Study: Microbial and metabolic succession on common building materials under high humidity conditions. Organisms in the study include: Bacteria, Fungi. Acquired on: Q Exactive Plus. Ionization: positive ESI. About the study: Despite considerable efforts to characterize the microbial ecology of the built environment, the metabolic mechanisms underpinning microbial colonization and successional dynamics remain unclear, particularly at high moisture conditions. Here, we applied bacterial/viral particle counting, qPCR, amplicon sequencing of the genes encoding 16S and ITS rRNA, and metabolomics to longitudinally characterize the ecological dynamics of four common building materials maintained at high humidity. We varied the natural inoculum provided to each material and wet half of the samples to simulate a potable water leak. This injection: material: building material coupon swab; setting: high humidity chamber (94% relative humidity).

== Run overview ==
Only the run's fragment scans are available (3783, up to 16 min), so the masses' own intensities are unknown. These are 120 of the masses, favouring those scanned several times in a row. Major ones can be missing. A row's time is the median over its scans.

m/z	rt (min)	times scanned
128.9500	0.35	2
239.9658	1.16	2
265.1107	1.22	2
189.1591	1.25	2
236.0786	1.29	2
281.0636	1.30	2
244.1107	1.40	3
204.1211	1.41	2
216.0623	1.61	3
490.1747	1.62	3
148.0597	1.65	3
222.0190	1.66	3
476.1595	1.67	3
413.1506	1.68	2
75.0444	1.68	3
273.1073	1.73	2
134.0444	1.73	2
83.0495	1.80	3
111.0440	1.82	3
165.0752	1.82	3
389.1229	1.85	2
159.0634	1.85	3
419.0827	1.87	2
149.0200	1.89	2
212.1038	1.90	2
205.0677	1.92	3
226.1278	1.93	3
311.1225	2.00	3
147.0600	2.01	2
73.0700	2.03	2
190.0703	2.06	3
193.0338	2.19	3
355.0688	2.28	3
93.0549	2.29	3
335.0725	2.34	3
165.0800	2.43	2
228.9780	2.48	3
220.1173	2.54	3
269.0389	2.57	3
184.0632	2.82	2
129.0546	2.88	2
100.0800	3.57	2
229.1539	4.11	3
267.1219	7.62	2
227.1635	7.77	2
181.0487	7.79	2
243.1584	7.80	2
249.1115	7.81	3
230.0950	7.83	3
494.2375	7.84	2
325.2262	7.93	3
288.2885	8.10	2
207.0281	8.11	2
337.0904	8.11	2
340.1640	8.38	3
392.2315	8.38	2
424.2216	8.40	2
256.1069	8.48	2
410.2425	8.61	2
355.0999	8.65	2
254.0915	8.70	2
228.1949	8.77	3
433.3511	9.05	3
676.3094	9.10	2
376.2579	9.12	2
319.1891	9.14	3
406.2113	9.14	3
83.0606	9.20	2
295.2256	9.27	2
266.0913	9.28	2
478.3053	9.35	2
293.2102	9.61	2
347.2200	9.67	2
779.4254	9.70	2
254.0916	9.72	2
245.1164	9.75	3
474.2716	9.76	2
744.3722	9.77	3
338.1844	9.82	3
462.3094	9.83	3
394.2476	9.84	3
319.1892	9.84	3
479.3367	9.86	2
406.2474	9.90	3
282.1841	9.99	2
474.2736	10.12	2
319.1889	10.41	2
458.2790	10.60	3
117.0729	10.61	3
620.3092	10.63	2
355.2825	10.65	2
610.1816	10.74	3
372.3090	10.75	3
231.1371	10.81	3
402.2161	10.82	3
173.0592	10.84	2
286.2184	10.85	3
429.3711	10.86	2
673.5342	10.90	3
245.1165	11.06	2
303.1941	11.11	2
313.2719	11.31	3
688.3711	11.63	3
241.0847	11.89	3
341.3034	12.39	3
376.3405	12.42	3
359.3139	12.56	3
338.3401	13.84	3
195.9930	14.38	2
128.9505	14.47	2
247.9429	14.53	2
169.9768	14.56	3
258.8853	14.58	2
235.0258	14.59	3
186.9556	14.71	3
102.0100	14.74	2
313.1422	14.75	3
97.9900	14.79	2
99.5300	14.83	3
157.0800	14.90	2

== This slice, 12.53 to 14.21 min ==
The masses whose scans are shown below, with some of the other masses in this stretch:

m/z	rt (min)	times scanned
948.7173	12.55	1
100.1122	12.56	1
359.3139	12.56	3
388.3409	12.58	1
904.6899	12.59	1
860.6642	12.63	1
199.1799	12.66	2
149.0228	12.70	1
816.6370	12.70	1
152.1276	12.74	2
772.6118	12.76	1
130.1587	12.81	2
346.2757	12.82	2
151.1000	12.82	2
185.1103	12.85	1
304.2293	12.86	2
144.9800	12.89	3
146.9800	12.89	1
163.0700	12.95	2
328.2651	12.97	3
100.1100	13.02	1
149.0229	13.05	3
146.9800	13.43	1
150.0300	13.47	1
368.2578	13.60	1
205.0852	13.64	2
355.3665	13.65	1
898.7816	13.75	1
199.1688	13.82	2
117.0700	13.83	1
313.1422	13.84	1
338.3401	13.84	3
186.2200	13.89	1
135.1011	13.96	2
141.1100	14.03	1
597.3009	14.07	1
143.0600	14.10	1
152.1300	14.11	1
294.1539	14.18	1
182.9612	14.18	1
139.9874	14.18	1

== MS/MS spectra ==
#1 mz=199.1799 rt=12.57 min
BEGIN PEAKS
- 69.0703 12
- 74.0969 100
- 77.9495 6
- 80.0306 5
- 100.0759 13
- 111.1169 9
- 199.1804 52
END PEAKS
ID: Ion C11H23N2O+, likely [M+H]+ of C11H22N2O; structure open. Confidence 0.90. Likely class: Organic carbonic acids and derivatives.
Candidates for C11H22N2O [M+H]+, with the chance of each: 22% 3-cyclohexyl-1,1-diethylurea, CCN(CC)C(=O)NC1CCCCC1; 78% not listed
Fragment ions: 199.1804: precursor; 111.1169: C8H15+ loss of C3H8N2O; 100.0759: C5H10NO+ loss of C6H13N; 74.0969: C4H12N+ loss of C7H11NO; 69.0703: C5H9+ loss of C6H14N2O

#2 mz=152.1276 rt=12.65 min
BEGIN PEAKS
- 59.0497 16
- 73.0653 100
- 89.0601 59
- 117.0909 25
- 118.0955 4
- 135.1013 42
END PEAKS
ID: [M+NH4]+ of C6H14O3, probably 2-(2-Ethoxyethoxy)ethanol, CCOCCOCCO. Confidence 0.81. Likely class: Organooxygen compounds.
Candidates for C6H14O3 [M+NH4]+, with the chance of each: 81% 2-(2-Ethoxyethoxy)ethanol, CCOCCOCCO; 19% not listed
Fragment ions: 135.1013: C6H15O3+ loss of NH3; 117.0909: C6H13O2+ loss of H2O + NH3; 89.0601: C4H9O2+; 73.0653: C4H9O+ (*CCOCC); 59.0497: C3H7O+

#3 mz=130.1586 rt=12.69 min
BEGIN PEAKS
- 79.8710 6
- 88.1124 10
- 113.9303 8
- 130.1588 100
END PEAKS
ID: Ion formula C8H20N+; adduct and structure open.

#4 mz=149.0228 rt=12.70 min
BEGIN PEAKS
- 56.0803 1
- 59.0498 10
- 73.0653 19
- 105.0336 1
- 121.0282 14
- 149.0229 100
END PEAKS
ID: Ion formula C8H5O3+; adduct and structure open. A better scan would help confirm this.

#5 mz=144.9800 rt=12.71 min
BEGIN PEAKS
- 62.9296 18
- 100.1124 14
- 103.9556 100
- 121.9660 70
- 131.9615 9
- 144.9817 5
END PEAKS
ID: Likely inorganic or metal-containing ion. Confidence 0.80.

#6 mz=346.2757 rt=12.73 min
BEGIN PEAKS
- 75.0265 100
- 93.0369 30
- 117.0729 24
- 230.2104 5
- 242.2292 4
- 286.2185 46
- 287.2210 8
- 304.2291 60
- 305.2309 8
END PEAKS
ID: Losses from the precursor: C3H6 to 304.2291. Tentative formulas, best first: C19H40NO2S+, score 0.14.

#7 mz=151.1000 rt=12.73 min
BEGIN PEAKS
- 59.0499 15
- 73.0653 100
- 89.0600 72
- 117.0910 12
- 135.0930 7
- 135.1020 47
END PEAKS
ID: No annotation.

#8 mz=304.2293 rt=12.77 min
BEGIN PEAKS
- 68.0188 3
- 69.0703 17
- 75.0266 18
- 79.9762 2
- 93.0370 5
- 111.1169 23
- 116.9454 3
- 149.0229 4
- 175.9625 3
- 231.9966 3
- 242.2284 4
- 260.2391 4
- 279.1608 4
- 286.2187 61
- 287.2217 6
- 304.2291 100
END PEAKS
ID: Losses from the precursor: H2O to 286.2187. Fragments with one fitting formula: 111.1169 C8H15+, 69.0703 C5H9+. Tentative formulas, best first: C16H34NO2S+, score 0.48.

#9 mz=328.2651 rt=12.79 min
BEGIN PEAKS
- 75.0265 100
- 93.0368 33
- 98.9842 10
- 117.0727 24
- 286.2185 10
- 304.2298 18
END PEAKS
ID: Tentative formulas, best first: C19H38NOS+, score 0.41.

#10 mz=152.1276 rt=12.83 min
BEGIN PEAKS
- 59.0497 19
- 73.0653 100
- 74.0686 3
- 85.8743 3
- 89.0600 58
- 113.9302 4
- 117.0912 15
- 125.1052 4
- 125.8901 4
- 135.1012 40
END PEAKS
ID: [M+NH4]+ of C6H14O3, probably 2-(2-Ethoxyethoxy)ethanol, CCOCCOCCO. Confidence 0.81. Likely class: Organooxygen compounds.
Candidates for C6H14O3 [M+NH4]+, with the chance of each: 81% 2-(2-Ethoxyethoxy)ethanol, CCOCCOCCO; 19% not listed
Fragment ions: 135.1012: C6H15O3+ loss of NH3; 117.0912: C6H13O2+ loss of H2O + NH3; 89.0600: C4H9O2+; 73.0653: C4H9O+ (*CCOCC); 59.0497: C3H7O+

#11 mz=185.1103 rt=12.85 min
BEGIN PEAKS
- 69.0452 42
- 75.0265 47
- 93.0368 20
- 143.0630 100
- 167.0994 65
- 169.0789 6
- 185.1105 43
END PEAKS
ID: Losses from the precursor: H2O to 167.0994, C3H6 to 143.0630. Fragments with one fitting formula: 69.0452 C3H5N2+.

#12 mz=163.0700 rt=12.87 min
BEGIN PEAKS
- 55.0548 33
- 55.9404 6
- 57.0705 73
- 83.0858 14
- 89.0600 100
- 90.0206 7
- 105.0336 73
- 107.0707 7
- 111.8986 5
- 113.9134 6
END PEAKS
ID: Fragments with one fitting formula: 107.0707 C4H11O3+, 89.0600 C4H9O2+. Commonly read as 89.0600 (polyethylene glycol unit), though other structures fit.

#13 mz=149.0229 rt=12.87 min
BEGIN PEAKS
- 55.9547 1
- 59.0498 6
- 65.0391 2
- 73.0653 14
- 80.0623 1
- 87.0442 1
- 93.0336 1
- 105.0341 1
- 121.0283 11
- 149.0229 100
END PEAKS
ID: Ion formula C8H5O3+; adduct and structure open.

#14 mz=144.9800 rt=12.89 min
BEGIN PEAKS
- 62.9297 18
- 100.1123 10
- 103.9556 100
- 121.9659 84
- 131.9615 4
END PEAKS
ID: Likely inorganic or metal-containing ion. Confidence 0.80.

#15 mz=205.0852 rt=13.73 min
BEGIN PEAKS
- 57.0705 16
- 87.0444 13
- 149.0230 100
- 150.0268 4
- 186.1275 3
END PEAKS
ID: Ion formula C12H13O3+; adduct and structure open. Confidence 1.00.
Fragment ions: 149.0230: C8H5O3+ loss of C4H8; 87.0444: C4H7O2+ loss of C8H6O; 57.0705: C4H9+ loss of C8H4O3

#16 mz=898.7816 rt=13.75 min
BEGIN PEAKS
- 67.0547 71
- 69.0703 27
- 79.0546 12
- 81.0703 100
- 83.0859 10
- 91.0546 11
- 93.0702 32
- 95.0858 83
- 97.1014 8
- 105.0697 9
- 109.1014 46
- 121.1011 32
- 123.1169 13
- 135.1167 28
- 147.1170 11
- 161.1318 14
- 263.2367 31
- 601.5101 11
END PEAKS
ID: Ion C57H104NO6+, likely [M+NH4]+ of C57H100O6; structure open. Confidence 0.89. Likely class: Glycerolipids.
Fragment ions: 263.2367: C18H31O+; 161.1318: C12H17+; 147.1170: C11H15+; 135.1167: C10H15+; 123.1169: C9H15+; 121.1011: C9H13+; 109.1014: C8H13+; 105.0697: C8H9+; 97.1014: C7H13+; 95.0858: C7H11+; 93.0702: C7H9+; 91.0546: C7H7+; 83.0859: C6H11+; 81.0703: C6H9+; 79.0546: C6H7+; 69.0703: C5H9+; 67.0547: C5H7+

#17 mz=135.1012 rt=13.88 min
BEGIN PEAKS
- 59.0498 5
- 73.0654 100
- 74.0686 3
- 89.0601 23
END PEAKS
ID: Ion formula C6H15O3+; adduct and structure open. Confidence 1.00. Likely class: Organooxygen compounds.
Fragment ions: 89.0601: C4H9O2+ loss of C2H6O; 73.0654: C4H9O+ loss of C2H6O2; 59.0498: C3H7O+ loss of C3H8O2

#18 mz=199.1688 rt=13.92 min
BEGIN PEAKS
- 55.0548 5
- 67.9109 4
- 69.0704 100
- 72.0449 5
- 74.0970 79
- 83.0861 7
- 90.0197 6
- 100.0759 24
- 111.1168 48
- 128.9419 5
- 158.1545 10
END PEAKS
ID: Ion C12H23O2+, likely [M+H]+ of C12H22O2; structure open. Confidence 0.97.
Fragment ions: 111.1168: C8H15+ loss of C4H8O2; 83.0861: C6H11+ loss of C6H12O2; 69.0704: C5H9+ loss of C7H14O2; 55.0548: C4H7+ loss of C8H16O2

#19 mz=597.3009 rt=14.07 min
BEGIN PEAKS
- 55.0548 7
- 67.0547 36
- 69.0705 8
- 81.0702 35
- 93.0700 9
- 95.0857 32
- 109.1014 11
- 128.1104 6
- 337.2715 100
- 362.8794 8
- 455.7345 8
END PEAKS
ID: Ion formula C27H50O12P+; adduct and structure open. Confidence 0.99. Likely class: Glycerophospholipids.
Fragment ions: 109.1014: C8H13+; 95.0857: C7H11+; 93.0700: C7H9+; 81.0702: C6H9+; 69.0705: C5H9+; 67.0547: C5H7+; 55.0548: C4H7+

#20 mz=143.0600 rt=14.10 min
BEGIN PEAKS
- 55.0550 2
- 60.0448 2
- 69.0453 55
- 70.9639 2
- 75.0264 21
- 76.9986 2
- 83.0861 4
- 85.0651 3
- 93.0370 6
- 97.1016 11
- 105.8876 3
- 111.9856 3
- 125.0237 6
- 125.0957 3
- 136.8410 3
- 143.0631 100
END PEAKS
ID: Fragments with one fitting formula: 85.0651 C5H9O+, 69.0453 C3H5N2+.

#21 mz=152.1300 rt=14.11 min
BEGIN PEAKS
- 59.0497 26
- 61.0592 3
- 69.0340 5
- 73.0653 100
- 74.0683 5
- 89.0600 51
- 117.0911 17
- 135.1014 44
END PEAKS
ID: Unassigned.

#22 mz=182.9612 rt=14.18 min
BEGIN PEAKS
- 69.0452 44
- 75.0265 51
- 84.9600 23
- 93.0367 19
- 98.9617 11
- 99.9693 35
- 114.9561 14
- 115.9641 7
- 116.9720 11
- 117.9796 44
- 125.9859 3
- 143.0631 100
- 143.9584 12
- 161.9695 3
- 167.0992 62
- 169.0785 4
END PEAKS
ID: Likely inorganic or metal-containing ion. A better scan would help confirm this. Confidence 0.68.

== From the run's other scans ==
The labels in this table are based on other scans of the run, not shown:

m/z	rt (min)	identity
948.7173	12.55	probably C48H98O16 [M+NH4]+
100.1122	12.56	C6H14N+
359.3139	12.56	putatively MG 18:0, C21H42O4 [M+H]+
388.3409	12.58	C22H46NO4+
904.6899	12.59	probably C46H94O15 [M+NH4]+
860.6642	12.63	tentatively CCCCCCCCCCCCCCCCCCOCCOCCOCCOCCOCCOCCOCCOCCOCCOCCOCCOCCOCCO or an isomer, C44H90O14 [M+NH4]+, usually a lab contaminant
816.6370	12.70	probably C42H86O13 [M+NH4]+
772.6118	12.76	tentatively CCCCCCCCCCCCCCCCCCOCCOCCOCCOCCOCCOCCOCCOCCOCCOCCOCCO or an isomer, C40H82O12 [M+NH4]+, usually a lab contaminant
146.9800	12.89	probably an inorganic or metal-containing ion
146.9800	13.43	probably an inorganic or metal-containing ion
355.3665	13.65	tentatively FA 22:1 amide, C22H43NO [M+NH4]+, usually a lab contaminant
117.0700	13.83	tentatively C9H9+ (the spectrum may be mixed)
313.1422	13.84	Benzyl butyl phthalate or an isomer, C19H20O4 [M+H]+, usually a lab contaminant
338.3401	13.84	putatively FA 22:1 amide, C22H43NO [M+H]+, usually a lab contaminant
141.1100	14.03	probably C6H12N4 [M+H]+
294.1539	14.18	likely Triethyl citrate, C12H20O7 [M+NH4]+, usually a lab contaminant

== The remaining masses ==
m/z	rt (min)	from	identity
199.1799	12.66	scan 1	probably C11H22N2O [M+H]+
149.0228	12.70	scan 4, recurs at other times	probably C8H5O3+ (perhaps background, or a peak's tail)
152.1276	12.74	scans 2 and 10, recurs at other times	likely 2-(2-Ethoxyethoxy)ethanol, C6H14O3 [M+NH4]+, usually a lab contaminant (perhaps background, or a peak's tail)
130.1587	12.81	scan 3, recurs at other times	probably C8H20N+ (perhaps background, or a peak's tail)
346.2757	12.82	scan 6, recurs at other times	unassigned (perhaps background, or a peak's tail)
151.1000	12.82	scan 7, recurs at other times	unassigned (perhaps background, or a peak's tail)
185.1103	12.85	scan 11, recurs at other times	unassigned (perhaps background, or a peak's tail)
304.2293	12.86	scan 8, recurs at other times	unassigned (perhaps background, or a peak's tail)
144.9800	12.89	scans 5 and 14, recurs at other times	probably an inorganic or metal-containing ion (perhaps background, or a peak's tail)
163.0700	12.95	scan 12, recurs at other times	unassigned (perhaps background, or a peak's tail)
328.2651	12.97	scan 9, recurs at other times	unassigned (perhaps background, or a peak's tail)
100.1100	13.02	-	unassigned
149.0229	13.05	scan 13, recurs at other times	probably C8H5O3+ (perhaps background, or a peak's tail)
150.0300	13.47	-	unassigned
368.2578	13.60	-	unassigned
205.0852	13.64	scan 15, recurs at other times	C12H13O3+ (perhaps background, or a peak's tail)
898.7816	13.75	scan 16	probably C57H100O6 [M+NH4]+
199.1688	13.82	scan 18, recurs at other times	probably C12H22O2 [M+H]+ (perhaps background, or a peak's tail)
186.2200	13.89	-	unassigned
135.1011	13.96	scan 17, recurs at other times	C6H15O3+ (perhaps background, or a peak's tail)
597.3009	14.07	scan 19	C27H50O12P+
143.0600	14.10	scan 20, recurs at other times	unassigned (perhaps background, or a peak's tail)
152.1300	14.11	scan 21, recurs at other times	unassigned (perhaps background, or a peak's tail)
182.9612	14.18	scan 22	probably an inorganic or metal-containing ion
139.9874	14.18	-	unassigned